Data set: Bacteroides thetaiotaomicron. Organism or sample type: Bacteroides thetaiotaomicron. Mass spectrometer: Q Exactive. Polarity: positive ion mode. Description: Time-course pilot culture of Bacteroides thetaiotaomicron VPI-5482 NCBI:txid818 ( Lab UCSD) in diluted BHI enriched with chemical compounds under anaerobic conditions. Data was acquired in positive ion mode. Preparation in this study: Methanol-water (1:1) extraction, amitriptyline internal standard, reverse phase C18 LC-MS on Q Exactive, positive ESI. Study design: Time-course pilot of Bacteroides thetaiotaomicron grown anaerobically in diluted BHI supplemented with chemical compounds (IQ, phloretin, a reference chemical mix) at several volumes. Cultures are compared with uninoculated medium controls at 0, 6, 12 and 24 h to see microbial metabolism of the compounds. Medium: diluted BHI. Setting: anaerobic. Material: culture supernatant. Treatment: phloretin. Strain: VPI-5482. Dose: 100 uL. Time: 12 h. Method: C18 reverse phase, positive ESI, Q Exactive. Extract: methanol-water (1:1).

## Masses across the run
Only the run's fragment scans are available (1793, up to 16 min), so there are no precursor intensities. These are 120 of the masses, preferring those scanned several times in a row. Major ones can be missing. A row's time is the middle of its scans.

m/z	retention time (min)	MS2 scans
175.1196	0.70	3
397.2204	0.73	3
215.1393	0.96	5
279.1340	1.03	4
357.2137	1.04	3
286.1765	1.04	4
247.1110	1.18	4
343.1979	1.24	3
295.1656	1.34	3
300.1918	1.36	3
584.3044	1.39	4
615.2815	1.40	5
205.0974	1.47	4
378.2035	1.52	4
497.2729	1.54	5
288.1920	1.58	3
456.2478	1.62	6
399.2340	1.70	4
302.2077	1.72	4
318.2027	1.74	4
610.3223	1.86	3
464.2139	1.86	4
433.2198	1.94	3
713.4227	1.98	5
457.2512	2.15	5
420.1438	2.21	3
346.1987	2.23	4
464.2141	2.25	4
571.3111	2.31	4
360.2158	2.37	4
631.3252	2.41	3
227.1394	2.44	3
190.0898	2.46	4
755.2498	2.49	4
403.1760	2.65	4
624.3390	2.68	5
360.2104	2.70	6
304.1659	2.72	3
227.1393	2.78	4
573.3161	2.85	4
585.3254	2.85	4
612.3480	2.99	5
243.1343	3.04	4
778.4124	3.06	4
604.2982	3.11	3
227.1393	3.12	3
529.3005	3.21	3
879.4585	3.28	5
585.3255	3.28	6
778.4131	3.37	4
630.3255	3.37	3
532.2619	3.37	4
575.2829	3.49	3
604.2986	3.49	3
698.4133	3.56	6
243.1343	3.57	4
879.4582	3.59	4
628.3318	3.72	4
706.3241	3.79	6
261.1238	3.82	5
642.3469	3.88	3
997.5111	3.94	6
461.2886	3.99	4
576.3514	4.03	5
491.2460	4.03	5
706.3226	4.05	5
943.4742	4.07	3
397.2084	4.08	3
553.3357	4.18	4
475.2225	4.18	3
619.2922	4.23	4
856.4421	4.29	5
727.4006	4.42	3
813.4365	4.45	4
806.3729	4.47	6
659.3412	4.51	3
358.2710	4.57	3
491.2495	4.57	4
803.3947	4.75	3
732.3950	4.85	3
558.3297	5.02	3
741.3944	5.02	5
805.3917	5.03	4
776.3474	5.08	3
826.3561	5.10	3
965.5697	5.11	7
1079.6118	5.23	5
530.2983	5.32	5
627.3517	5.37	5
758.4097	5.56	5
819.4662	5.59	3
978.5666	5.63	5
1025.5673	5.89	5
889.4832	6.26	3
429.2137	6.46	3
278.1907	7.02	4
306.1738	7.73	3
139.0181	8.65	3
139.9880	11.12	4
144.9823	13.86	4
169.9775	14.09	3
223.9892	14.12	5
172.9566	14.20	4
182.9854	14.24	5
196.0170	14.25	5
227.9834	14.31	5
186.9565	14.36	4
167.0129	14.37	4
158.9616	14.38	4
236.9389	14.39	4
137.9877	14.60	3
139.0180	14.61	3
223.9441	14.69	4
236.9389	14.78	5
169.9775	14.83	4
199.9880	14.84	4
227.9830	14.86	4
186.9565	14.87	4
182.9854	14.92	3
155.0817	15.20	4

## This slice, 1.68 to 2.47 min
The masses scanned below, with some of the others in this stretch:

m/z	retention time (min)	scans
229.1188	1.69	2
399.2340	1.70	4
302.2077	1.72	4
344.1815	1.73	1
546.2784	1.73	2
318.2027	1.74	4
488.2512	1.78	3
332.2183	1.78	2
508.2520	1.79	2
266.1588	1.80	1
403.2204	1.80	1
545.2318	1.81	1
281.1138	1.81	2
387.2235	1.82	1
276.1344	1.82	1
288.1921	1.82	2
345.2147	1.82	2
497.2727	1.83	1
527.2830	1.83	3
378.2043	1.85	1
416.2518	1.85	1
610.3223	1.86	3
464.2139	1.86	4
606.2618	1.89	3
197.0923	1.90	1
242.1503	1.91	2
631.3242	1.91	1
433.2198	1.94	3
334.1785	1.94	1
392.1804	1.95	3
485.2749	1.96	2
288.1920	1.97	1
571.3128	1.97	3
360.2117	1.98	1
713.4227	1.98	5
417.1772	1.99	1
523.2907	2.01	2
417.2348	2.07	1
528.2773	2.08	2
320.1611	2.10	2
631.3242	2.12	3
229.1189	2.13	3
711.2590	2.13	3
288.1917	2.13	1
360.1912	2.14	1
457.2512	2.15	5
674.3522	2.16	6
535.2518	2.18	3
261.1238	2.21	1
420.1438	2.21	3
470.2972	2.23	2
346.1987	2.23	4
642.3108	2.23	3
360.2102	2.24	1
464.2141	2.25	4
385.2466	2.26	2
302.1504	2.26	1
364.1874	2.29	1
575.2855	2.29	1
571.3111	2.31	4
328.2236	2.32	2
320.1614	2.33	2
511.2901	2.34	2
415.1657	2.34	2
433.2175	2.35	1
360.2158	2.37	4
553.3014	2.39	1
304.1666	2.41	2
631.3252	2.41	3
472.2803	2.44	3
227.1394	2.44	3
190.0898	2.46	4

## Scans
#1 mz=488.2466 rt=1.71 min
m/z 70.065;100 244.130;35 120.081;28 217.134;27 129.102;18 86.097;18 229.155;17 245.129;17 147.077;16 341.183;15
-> Low-mass fragments fit 147.077 C5H11N2O3+, 129.102 C6H13N2O+, 120.081 C8H10N+, 86.097 C5H12N+, 70.065 C4H8N+. Often a marker: 120.081 (phenylalanine immonium), 86.097 (leucine or isoleucine immonium), 70.065 (proline immonium); isomers are possible.

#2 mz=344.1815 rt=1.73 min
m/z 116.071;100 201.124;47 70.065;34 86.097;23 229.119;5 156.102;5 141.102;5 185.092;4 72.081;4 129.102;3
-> [M+H]+ of C15H25N3O6; a weak lead is Asp-Ile-Pro, CCC(C)C(NC(=O)C(N)CC(=O)O)C(=O)N1CCCC1C(=O)O or something close to it. Estimated probability 0.58. Class: Carboxylic acids and derivatives.
Peak assignments: m/z 70.065 C4H8N+; m/z 86.097 C5H12N+; m/z 116.071 C5H10NO2+; m/z 141.102 C7H13N2O+; m/z 156.102 C8H14NO2+; m/z 185.092 C8H13N2O3+; m/z 201.124 C9H17N2O3+; m/z 229.119 C10H17N2O4+

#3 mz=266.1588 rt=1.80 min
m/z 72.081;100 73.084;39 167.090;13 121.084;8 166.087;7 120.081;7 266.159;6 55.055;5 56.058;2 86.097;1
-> [M+H]+ of C14H20N2O3; a weak lead is Valylphenylalanine, CC(C)C(N)C(=O)NC(Cc1ccccc1)C(=O)O or something close to it. Estimated probability 0.62. Class: Carboxylic acids and derivatives. What was isolated is the M+1 isotope of that ion.

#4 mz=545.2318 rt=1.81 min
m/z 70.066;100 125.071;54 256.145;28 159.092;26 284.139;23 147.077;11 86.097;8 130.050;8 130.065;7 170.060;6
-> Tentative formulas, best first: C19H37N4O14+, score 0.08. Low-mass fragments fit 159.092 C10H11N2+, 147.077 C5H11N2O3+, 130.065 C9H8N+, 130.050 C5H8NO3+, 125.071 C6H9N2O+, 86.097 C5H12N+, 70.066 C4H8N+. Often a marker: 159.092 (tryptophan immonium), 70.066 (proline immonium); isomers are possible.

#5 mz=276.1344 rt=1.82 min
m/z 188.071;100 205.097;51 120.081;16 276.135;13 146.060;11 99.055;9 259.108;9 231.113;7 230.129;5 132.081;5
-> [M+H]+ of C14H17N3O3; a weak lead is Alanyl-tryptophan, CC(N)C(=O)NC(Cc1c[nH]c2ccccc12)C(=O)O or something close to it. Estimated probability 0.69. Class: Carboxylic acids and derivatives.
Peak assignments: m/z 99.055 C4H7N2O+; m/z 120.081 C8H10N+; m/z 132.081 C9H10N+; m/z 146.060 C9H8NO+; m/z 188.071 C11H10NO2+; m/z 205.097 C11H13N2O2+; m/z 230.129 C13H16N3O+; m/z 231.113 C13H15N2O2+; m/z 259.108 C14H15N2O3+; m/z 276.135 C14H18N3O3+ (precursor)

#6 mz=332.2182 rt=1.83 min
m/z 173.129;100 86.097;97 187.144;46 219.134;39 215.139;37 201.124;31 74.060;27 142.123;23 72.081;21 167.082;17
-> Ion C15H30N3O5+, likely [M+H]+ of C15H29N3O5; structure open. Estimated probability 0.99.
Candidates for C15H29N3O5 [M+H]+, with the chance of each: 0.20 Thr-Val-Leu, CC(C)CC(NC(=O)C(NC(=O)C(N)C(C)O)C(C)C)C(=O)O; 0.14 Thr-Val-Ile, CCC(C)C(NC(=O)C(NC(=O)C(N)C(C)O)C(C)C)C(=O)O; 0.66 other
Peak assignments: m/z 72.081 C4H10N+; m/z 74.060 C3H8NO+; m/z 86.097 C5H12N+; m/z 142.123 C8H16NO+; m/z 167.082 C8H11N2O2+; m/z 173.129 C8H17N2O2+; m/z 187.144 C9H19N2O2+; m/z 201.124 C9H17N2O3+; m/z 215.139 C10H19N2O3+; m/z 219.134 C9H19N2O4+

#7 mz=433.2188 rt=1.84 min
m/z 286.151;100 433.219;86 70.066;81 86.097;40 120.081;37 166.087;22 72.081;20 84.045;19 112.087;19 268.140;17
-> Ion C20H29N6O5+, likely [M+H]+ of C20H28N6O5; structure open. Estimated probability 0.85.
Candidates, with the chance of each: 0.16 N=C(N)NCCCC(NC(=O)C1CCC(=O)N1)C(=O)NC(Cc1ccccc1)C(=O)O as [M+H]+ (in silico); 0.05 Glu-Arg-Phe, NC(N)=NCCCC(NC(=O)C(N)CCC(=O)O)C(=O)NC(Cc1ccccc1)C(=O)O as [M+H-H2O]+; 0.79 other
Peak assignments: m/z 70.066 C4H8N+; m/z 72.081 C4H10N+; m/z 84.045 C4H6NO+; m/z 86.097 C5H12N+; m/z 112.087 C5H10N3+; m/z 120.081 C8H10N+; m/z 166.087 C9H12NO2+; m/z 268.140 C11H18N5O3+; m/z 286.151 C11H20N5O4+; m/z 433.219 C20H29N6O5+ (precursor)

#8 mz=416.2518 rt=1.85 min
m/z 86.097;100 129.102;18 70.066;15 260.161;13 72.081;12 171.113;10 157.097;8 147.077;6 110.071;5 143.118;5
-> Ion C18H34N5O6+, likely [M+H]+ of C18H33N5O6; structure open. A better scan would help confirm this. Estimated probability 0.81.
Peak assignments: m/z 70.066 C4H8N+; m/z 72.081 C4H10N+; m/z 86.097 C5H12N+; m/z 110.071 C5H8N3+; m/z 129.102 C6H13N2O+; m/z 143.118 C7H15N2O+; m/z 147.077 C5H11N2O3+; m/z 157.097 C7H13N2O2+; m/z 171.113 C8H15N2O2+; m/z 260.161 C11H22N3O4+

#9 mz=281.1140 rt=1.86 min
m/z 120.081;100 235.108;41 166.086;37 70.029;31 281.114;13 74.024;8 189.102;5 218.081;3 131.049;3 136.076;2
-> [M+H]+ of C13H16N2O5; best candidate, uncertain: beta-aspartyl-phenylalanine, NC(CC(=O)NC(Cc1ccccc1)C(=O)O)C(=O)O. Estimated probability 0.62.
Candidates for C13H16N2O5 [M+H]+, with the chance of each: 0.62 beta-aspartyl-phenylalanine, NC(CC(=O)NC(Cc1ccccc1)C(=O)O)C(=O)O; 0.05 Asp-Phe, NC(CC(=O)O)C(=O)NC(Cc1ccccc1)C(=O)O; 0.33 other
Peak assignments: m/z 70.029 C3H4NO+; m/z 74.024 C2H4NO2+; m/z 120.081 C8H10N+; m/z 166.086 C9H12NO2+; m/z 189.102 C11H13N2O+; m/z 235.108 C12H15N2O3+; m/z 281.114 C13H17N2O5+ (precursor)

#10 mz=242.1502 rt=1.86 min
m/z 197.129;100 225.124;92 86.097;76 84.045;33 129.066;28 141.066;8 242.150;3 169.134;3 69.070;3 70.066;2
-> [M+H]+ of C11H19N3O3; a weak lead is CC(C)CC1NC(=O)C(CCC(N)=O)NC1=O or something close to it. Estimated probability 0.64. Class: Carboxylic acids and derivatives.
Peak assignments: m/z 84.045 C4H6NO+; m/z 86.097 C5H12N+; m/z 129.066 C5H9N2O2+; m/z 141.066 C6H9N2O2+; m/z 197.129 C10H17N2O2+; m/z 225.124 C11H17N2O3+; m/z 242.150 C11H20N3O3+ (precursor)

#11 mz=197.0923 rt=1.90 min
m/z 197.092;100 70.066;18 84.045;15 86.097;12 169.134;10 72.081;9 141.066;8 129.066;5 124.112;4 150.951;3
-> Tentative composition C9H13N2O3+. Estimated probability 0.89.
Peak assignments: m/z 70.066 C4H8N+; m/z 72.081 C4H10N+; m/z 84.045 C4H6NO+; m/z 129.066 C5H9N2O2+; m/z 141.066 C6H9N2O2+; m/z 197.092 C9H13N2O3+ (precursor)

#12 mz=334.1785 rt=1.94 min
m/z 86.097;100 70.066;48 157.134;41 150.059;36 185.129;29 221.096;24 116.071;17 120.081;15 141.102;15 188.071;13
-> Tentative composition C17H24N3O4+. Estimated probability 0.64.
Peak assignments: m/z 70.066 C4H8N+; m/z 86.097 C5H12N+; m/z 116.071 C5H10NO2+; m/z 120.081 C8H10N+; m/z 141.102 C7H13N2O+; m/z 157.134 C8H17N2O+; m/z 185.129 C9H17N2O2+; m/z 188.071 C11H10NO2+; m/z 221.096 C16H13O+

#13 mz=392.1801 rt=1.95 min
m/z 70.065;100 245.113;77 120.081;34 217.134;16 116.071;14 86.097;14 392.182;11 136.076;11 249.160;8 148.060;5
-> Ion C19H26N3O6+, likely [M+H]+ of C19H25N3O6; structure open. Estimated probability 0.78.
Candidates for C19H25N3O6 [M+H]+, with the chance of each: 0.09 Pro-Phe-Glu, O=C(O)CCC(NC(=O)C(Cc1ccccc1)NC(=O)C1CCCN1)C(=O)O; 0.09 Pro-Glu-Phe, O=C(O)CCC(NC(=O)C1CCCN1)C(=O)NC(Cc1ccccc1)C(=O)O; 0.03 COC(=O)C(CC(=O)O)NC(=O)C1CCCN1C(=O)C(N)Cc1ccccc1 (in silico); 0.79 other
Peak assignments: m/z 70.065 C4H8N+; m/z 86.097 C5H12N+; m/z 116.071 C5H10NO2+; m/z 120.081 C8H10N+; m/z 136.076 C8H10NO+; m/z 148.060 C5H10NO4+; m/z 217.134 C13H17N2O+; m/z 245.113 C10H17N2O5+; m/z 249.160 C14H21N2O2+; m/z 392.182 C19H26N3O6+ (precursor)

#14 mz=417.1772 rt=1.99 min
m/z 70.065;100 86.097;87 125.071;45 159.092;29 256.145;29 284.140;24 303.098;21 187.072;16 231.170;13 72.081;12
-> Likely O=C(O)CC(NC(=O)C(Cc1c[nH]c2ccccc12)NC(=O)C1CCCN1)C(=O)O or a close isomer (C20H24N4O6, [M+H]+). Estimated probability 0.73. Class: Peptidomimetics.
Peak assignments: m/z 70.065 C4H8N+; m/z 72.081 C4H10N+; m/z 86.097 C5H12N+; m/z 125.071 C6H9N2O+; m/z 159.092 C10H11N2+; m/z 187.072 C7H11N2O4+; m/z 256.145 C15H18N3O+; m/z 284.140 C16H18N3O2+; m/z 303.098 C15H15N2O5+

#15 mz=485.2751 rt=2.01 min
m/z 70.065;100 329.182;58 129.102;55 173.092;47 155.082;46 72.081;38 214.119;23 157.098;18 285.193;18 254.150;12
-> Low-mass fragments fit 173.092 C7H13N2O3+, 157.098 C7H13N2O2+, 155.082 C7H11N2O2+, 129.102 C6H13N2O+, 72.081 C4H10N+, 70.065 C4H8N+. Often a marker: 70.065 (proline immonium); isomers are possible.

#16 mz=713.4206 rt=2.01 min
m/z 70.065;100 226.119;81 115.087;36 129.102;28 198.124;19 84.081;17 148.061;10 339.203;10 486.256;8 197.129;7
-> Ion C32H57N8O10+, likely [M+H]+ of C32H56N8O10; structure open. Estimated probability 0.85. Class: Carboxylic acids and derivatives.
Peak assignments: m/z 70.065 C4H8N+; m/z 84.081 C5H10N+; m/z 115.087 C5H11N2O+; m/z 129.102 C6H13N2O+; m/z 148.061 C5H10NO4+; m/z 197.129 C10H17N2O2+; m/z 198.124 C9H16N3O2+; m/z 226.119 C10H16N3O3+; m/z 486.256 C21H36N5O8+

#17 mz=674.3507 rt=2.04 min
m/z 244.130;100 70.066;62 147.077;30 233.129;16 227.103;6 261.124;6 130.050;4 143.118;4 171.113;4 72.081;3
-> [M+H]+ of C32H47N7O9; a weak lead is CC(N)C(=O)NC(C(=O)N1CCCC1C(=O)NC(Cc1ccc(O)cc1)C(=O)N1CCCC1C(=O)NC(CCC(N)=O)C(=O)O)C(C)C or something close to it. Estimated probability 0.56. Class: Carboxylic acids and derivatives.
Peak assignments: m/z 70.066 C4H8N+; m/z 130.050 C5H8NO3+; m/z 147.077 C5H11N2O3+; m/z 227.103 C10H15N2O4+; m/z 233.129 C13H17N2O2+; m/z 244.130 C10H18N3O4+; m/z 261.124 C14H17N2O3+

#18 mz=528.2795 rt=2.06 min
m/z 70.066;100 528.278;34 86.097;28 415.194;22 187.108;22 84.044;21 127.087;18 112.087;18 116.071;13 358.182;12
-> Tentative composition C22H38N7O8+. Estimated probability 0.53.
Peak assignments: m/z 70.066 C4H8N+; m/z 84.044 C4H6NO+; m/z 86.097 C5H12N+; m/z 112.087 C5H10N3+; m/z 116.071 C5H10NO2+; m/z 127.087 C6H11N2O+; m/z 187.108 C8H15N2O3+; m/z 415.194 C16H27N6O7+; m/z 528.278 C22H38N7O8+ (precursor)

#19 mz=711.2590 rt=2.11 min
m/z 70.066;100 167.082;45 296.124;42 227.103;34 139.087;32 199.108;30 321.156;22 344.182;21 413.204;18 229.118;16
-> Low-mass fragments fit 167.082 C8H11N2O2+, 139.087 C7H11N2O+, 70.066 C4H8N+. Often a marker: 70.066 (proline immonium); isomers are possible.

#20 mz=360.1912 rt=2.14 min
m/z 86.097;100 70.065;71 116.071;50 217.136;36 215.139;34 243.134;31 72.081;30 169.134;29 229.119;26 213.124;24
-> [M+H]+ of C19H25N3O4; a weak lead is Pro-Phe-Pro, O=C(NC(Cc1ccccc1)C(=O)N1CCCC1C(=O)O)C1CCCN1 or something close to it. Estimated probability 0.52.
Candidates for C19H25N3O4 [M+H]+, with the chance of each: 0.29 Pro-Phe-Pro, O=C(NC(Cc1ccccc1)C(=O)N1CCCC1C(=O)O)C1CCCN1; 0.06 Phe-Pro-Pro, NC(Cc1ccccc1)C(=O)N1CCCC1C(=O)N1CCCC1C(=O)O; 0.65 other
Peak assignments: m/z 70.065 C4H8N+; m/z 72.081 C4H10N+; m/z 86.097 C5H12N+; m/z 116.071 C5H10NO2+; m/z 169.134 C9H17N2O+; m/z 213.124 C10H17N2O3+; m/z 215.139 C10H19N2O3+; m/z 229.119 C10H17N2O4+; m/z 243.134 C11H19N2O4+

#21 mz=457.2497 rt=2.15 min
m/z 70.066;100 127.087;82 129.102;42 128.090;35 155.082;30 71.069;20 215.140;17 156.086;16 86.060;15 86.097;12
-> Low-mass fragments fit 155.082 C7H11N2O2+, 129.102 C6H13N2O+, 127.087 C6H11N2O+, 86.097 C5H12N+, 86.060 C4H8NO+, 70.066 C4H8N+. Often a marker: 70.066 (proline immonium); isomers are possible.

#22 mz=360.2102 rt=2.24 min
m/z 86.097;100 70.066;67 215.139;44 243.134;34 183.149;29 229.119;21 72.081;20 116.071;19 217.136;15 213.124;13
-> Low-mass fragments fit 116.071 C5H10NO2+, 86.097 C5H12N+, 72.081 C4H10N+, 70.066 C4H8N+. Often a marker: 86.097 (leucine or isoleucine immonium), 70.066 (proline immonium); isomers are possible.

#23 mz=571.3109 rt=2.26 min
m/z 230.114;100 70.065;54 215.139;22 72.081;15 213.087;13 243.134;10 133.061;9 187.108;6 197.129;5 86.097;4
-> Low-mass fragments fit 72.081 C4H10N+, 70.065 C4H8N+. Often a marker: 70.065 (proline immonium); isomers are possible.

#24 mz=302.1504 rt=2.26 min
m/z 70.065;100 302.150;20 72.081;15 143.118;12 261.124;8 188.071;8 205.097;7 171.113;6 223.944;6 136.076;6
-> Likely prolyltryptophan, O=C(O)C(Cc1c[nH]c2ccccc12)NC(=O)C1CCCN1 or a close isomer (C16H19N3O3, [M+H]+). Estimated probability 0.71. Class: Carboxylic acids and derivatives.
Peak assignments: m/z 70.065 C4H8N+; m/z 72.081 C4H10N+; m/z 136.076 C8H10NO+; m/z 143.118 C7H15N2O+; m/z 171.113 C8H15N2O2+; m/z 188.071 C11H10NO2+; m/z 205.097 C11H13N2O2+; m/z 261.124 C14H17N2O3+; m/z 302.150 C16H20N3O3+ (precursor)

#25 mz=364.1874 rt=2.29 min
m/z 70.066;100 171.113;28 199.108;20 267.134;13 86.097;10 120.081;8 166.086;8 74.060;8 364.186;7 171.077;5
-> Likely Pro-Thr-Phe, CC(O)C(NC(=O)C1CCCN1)C(=O)NC(Cc1ccccc1)C(=O)O or a close isomer (C18H25N3O5, [M+H]+). Estimated probability 0.71.
Peak assignments: m/z 70.066 C4H8N+; m/z 74.060 C3H8NO+; m/z 86.097 C5H12N+; m/z 120.081 C8H10N+; m/z 166.086 C9H12NO2+; m/z 171.077 C7H11N2O3+; m/z 171.113 C8H15N2O2+; m/z 199.108 C9H15N2O3+; m/z 267.134 C13H19N2O4+; m/z 364.186 C18H26N3O5+ (precursor)

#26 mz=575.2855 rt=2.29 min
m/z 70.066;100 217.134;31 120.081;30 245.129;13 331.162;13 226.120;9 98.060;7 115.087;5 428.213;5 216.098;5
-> Likely NC(=O)CCC(NC(=O)C1CCCN1C(=O)C1CCCN1C(=O)C(N)Cc1ccccc1)C(=O)NC(CO)C(=O)O or a close isomer (C27H38N6O8, [M+H]+). Estimated probability 0.74. Class: Polypeptides.
Peak assignments: m/z 70.066 C4H8N+; m/z 98.060 C5H8NO+; m/z 115.087 C5H11N2O+; m/z 120.081 C8H10N+; m/z 216.098 C8H14N3O4+; m/z 217.134 C13H17N2O+; m/z 226.120 C10H16N3O3+; m/z 245.129 C14H17N2O2+; m/z 331.162 C13H23N4O6+

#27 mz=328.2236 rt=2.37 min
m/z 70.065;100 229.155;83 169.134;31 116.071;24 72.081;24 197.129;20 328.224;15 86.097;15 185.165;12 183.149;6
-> [M+H]+ of C16H29N3O4; a weak lead is Diprotin B, CC(C)CC(NC(=O)C1CCCN1C(=O)C(N)C(C)C)C(=O)O or something close to it. Estimated probability 0.52. Class: Carboxylic acids and derivatives.
Candidates for C16H29N3O4 [M+H]+, with the chance of each: 0.30 Diprotin B, CC(C)CC(NC(=O)C1CCCN1C(=O)C(N)C(C)C)C(=O)O; 0.11 CCC(C)C(NC(=O)C1CCCN1C(=O)C(N)C(C)C)C(=O)O; 0.59 other
Peak assignments: m/z 70.065 C4H8N+; m/z 72.081 C4H10N+; m/z 86.097 C5H12N+; m/z 116.071 C5H10NO2+; m/z 169.134 C9H17N2O+; m/z 183.149 C10H19N2O+; m/z 185.165 C10H21N2O+; m/z 197.129 C10H17N2O2+; m/z 229.155 C11H21N2O3+; m/z 328.224 C16H30N3O4+ (precursor)

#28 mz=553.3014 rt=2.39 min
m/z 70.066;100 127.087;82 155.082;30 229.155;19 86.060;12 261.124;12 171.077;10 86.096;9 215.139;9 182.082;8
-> Low-mass fragments fit 171.077 C7H11N2O3+, 155.082 C7H11N2O2+, 127.087 C6H11N2O+, 86.096 C5H12N+, 86.060 C4H8NO+, 70.066 C4H8N+. Often a marker: 70.066 (proline immonium); isomers are possible.

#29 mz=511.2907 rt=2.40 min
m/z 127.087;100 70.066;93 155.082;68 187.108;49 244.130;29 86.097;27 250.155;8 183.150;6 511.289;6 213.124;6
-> Tentative composition C23H39N6O7+. Estimated probability 0.58.
Candidates for C23H38N6O7 [M+H]+, with the chance of each: 0.10 CC(C)CC(NC(=O)C1CCCN1C(=O)CN)C(=O)NCC(=O)N1CCCC1C(=O)NC(C)C(=O)O (in silico); 0.90 other
Peak assignments: m/z 70.066 C4H8N+; m/z 86.097 C5H12N+; m/z 127.087 C6H11N2O+; m/z 155.082 C7H11N2O2+; m/z 183.150 C10H19N2O+; m/z 187.108 C8H15N2O3+; m/z 213.124 C10H17N2O3+; m/z 244.130 C10H18N3O4+; m/z 250.155 C13H20N3O2+; m/z 511.289 C23H39N6O7+ (precursor)

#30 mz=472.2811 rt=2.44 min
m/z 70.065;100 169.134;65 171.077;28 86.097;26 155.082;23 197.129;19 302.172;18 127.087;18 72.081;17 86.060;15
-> Tentative formulas, best first: C26H38N3O5+, score 0.44. Low-mass fragments fit 171.077 C7H11N2O3+, 169.134 C9H17N2O+, 155.082 C7H11N2O2+, 127.087 C6H11N2O+, 86.097 C5H12N+, 86.060 C4H8NO+, 72.081 C4H10N+, 70.065 C4H8N+. Often a marker: 86.097 (leucine or isoleucine immonium), 70.065 (proline immonium); isomers are possible.

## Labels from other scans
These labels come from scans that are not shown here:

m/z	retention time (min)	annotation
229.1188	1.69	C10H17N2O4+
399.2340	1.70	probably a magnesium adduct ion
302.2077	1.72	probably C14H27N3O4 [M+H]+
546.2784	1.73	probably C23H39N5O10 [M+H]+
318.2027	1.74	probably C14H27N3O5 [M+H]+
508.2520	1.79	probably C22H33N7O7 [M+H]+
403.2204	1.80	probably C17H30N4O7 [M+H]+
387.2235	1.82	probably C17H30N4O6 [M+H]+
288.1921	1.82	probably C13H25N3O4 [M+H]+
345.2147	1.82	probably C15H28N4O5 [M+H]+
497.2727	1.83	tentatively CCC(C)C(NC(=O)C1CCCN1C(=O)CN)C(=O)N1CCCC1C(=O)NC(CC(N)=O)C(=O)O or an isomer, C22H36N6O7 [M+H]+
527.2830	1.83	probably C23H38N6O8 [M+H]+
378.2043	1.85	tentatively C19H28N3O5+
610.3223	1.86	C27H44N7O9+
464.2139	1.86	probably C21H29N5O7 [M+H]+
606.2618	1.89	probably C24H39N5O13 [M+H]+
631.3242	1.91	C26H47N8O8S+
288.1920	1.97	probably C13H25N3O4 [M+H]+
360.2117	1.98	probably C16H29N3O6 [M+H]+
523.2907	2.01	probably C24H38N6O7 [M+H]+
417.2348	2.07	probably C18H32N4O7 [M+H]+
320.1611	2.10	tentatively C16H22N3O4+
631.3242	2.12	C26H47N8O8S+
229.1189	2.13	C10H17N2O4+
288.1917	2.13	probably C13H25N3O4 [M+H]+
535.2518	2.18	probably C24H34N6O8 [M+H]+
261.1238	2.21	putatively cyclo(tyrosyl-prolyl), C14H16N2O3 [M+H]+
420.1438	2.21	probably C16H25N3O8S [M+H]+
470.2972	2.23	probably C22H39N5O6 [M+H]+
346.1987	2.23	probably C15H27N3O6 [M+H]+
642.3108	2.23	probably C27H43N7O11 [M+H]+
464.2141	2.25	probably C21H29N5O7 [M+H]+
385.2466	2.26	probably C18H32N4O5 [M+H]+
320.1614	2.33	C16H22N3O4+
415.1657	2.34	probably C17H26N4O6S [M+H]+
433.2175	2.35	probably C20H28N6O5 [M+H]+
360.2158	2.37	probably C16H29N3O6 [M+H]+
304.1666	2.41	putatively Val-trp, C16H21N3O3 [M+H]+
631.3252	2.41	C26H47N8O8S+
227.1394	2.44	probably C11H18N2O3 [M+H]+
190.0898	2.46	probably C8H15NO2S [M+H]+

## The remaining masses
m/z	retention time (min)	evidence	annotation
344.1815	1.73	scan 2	tentatively Asp-Ile-Pro or an isomer, C15H25N3O6 [M+H]+
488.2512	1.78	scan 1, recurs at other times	unassigned (perhaps background, or a peak's tail)
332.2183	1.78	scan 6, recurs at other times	probably C15H29N3O5 [M+H]+ (perhaps background, or a peak's tail)
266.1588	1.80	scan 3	perhaps an isotope peak of C14H21N2O3+
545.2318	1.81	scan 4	unassigned
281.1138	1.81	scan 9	tentatively beta-aspartyl-phenylalanine, C13H16N2O5 [M+H]+
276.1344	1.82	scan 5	tentatively Alanyl-tryptophan or an isomer, C14H17N3O3 [M+H]+
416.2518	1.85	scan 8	probably C18H33N5O6 [M+H]+
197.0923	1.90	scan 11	tentatively C9H13N2O3+
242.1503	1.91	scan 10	tentatively CC(C)CC1NC(=O)C(CCC(N)=O)NC1=O or an isomer, C11H19N3O3 [M+H]+
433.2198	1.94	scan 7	probably C20H28N6O5 [M+H]+
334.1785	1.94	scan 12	tentatively C17H24N3O4+
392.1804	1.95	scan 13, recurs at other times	probably C19H25N3O6 [M+H]+ (perhaps background, or a peak's tail)
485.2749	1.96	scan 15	unassigned
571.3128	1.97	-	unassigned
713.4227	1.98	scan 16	probably C32H56N8O10 [M+H]+
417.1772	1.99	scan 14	likely O=C(O)CC(NC(=O)C(Cc1c[nH]c2ccccc12)NC(=O)C1CCCN1)C(=O)O or an isomer, C20H24N4O6 [M+H]+
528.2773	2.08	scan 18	tentatively C22H38N7O8+
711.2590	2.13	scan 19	unassigned
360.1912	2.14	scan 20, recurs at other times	tentatively Pro-Phe-Pro or an isomer, C19H25N3O4 [M+H]+ (perhaps background, or a peak's tail)
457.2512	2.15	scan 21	unassigned
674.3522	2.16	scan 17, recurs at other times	tentatively CC(N)C(=O)NC(C(=O)N1CCCC1C(=O)NC(Cc1ccc(O)cc1)C(=O)N1CCCC1C(=O)NC(CCC(N)=O)C(=O)O)C(C)C or an isomer, C32H47N7O9 [M+H]+ (perhaps background, or a peak's tail)
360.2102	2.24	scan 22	unassigned
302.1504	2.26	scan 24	likely prolyltryptophan or an isomer, C16H19N3O3 [M+H]+
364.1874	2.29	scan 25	likely Pro-Thr-Phe or an isomer, C18H25N3O5 [M+H]+
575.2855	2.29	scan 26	likely NC(=O)CCC(NC(=O)C1CCCN1C(=O)C1CCCN1C(=O)C(N)Cc1ccccc1)C(=O)NC(CO)C(=O)O or an isomer, C27H38N6O8 [M+H]+
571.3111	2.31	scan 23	unassigned
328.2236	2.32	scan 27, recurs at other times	tentatively Diprotin B or an isomer, C16H29N3O4 [M+H]+ (perhaps background, or a peak's tail)
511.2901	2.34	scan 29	tentatively C23H39N6O7+
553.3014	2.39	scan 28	unassigned
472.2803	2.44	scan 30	unassigned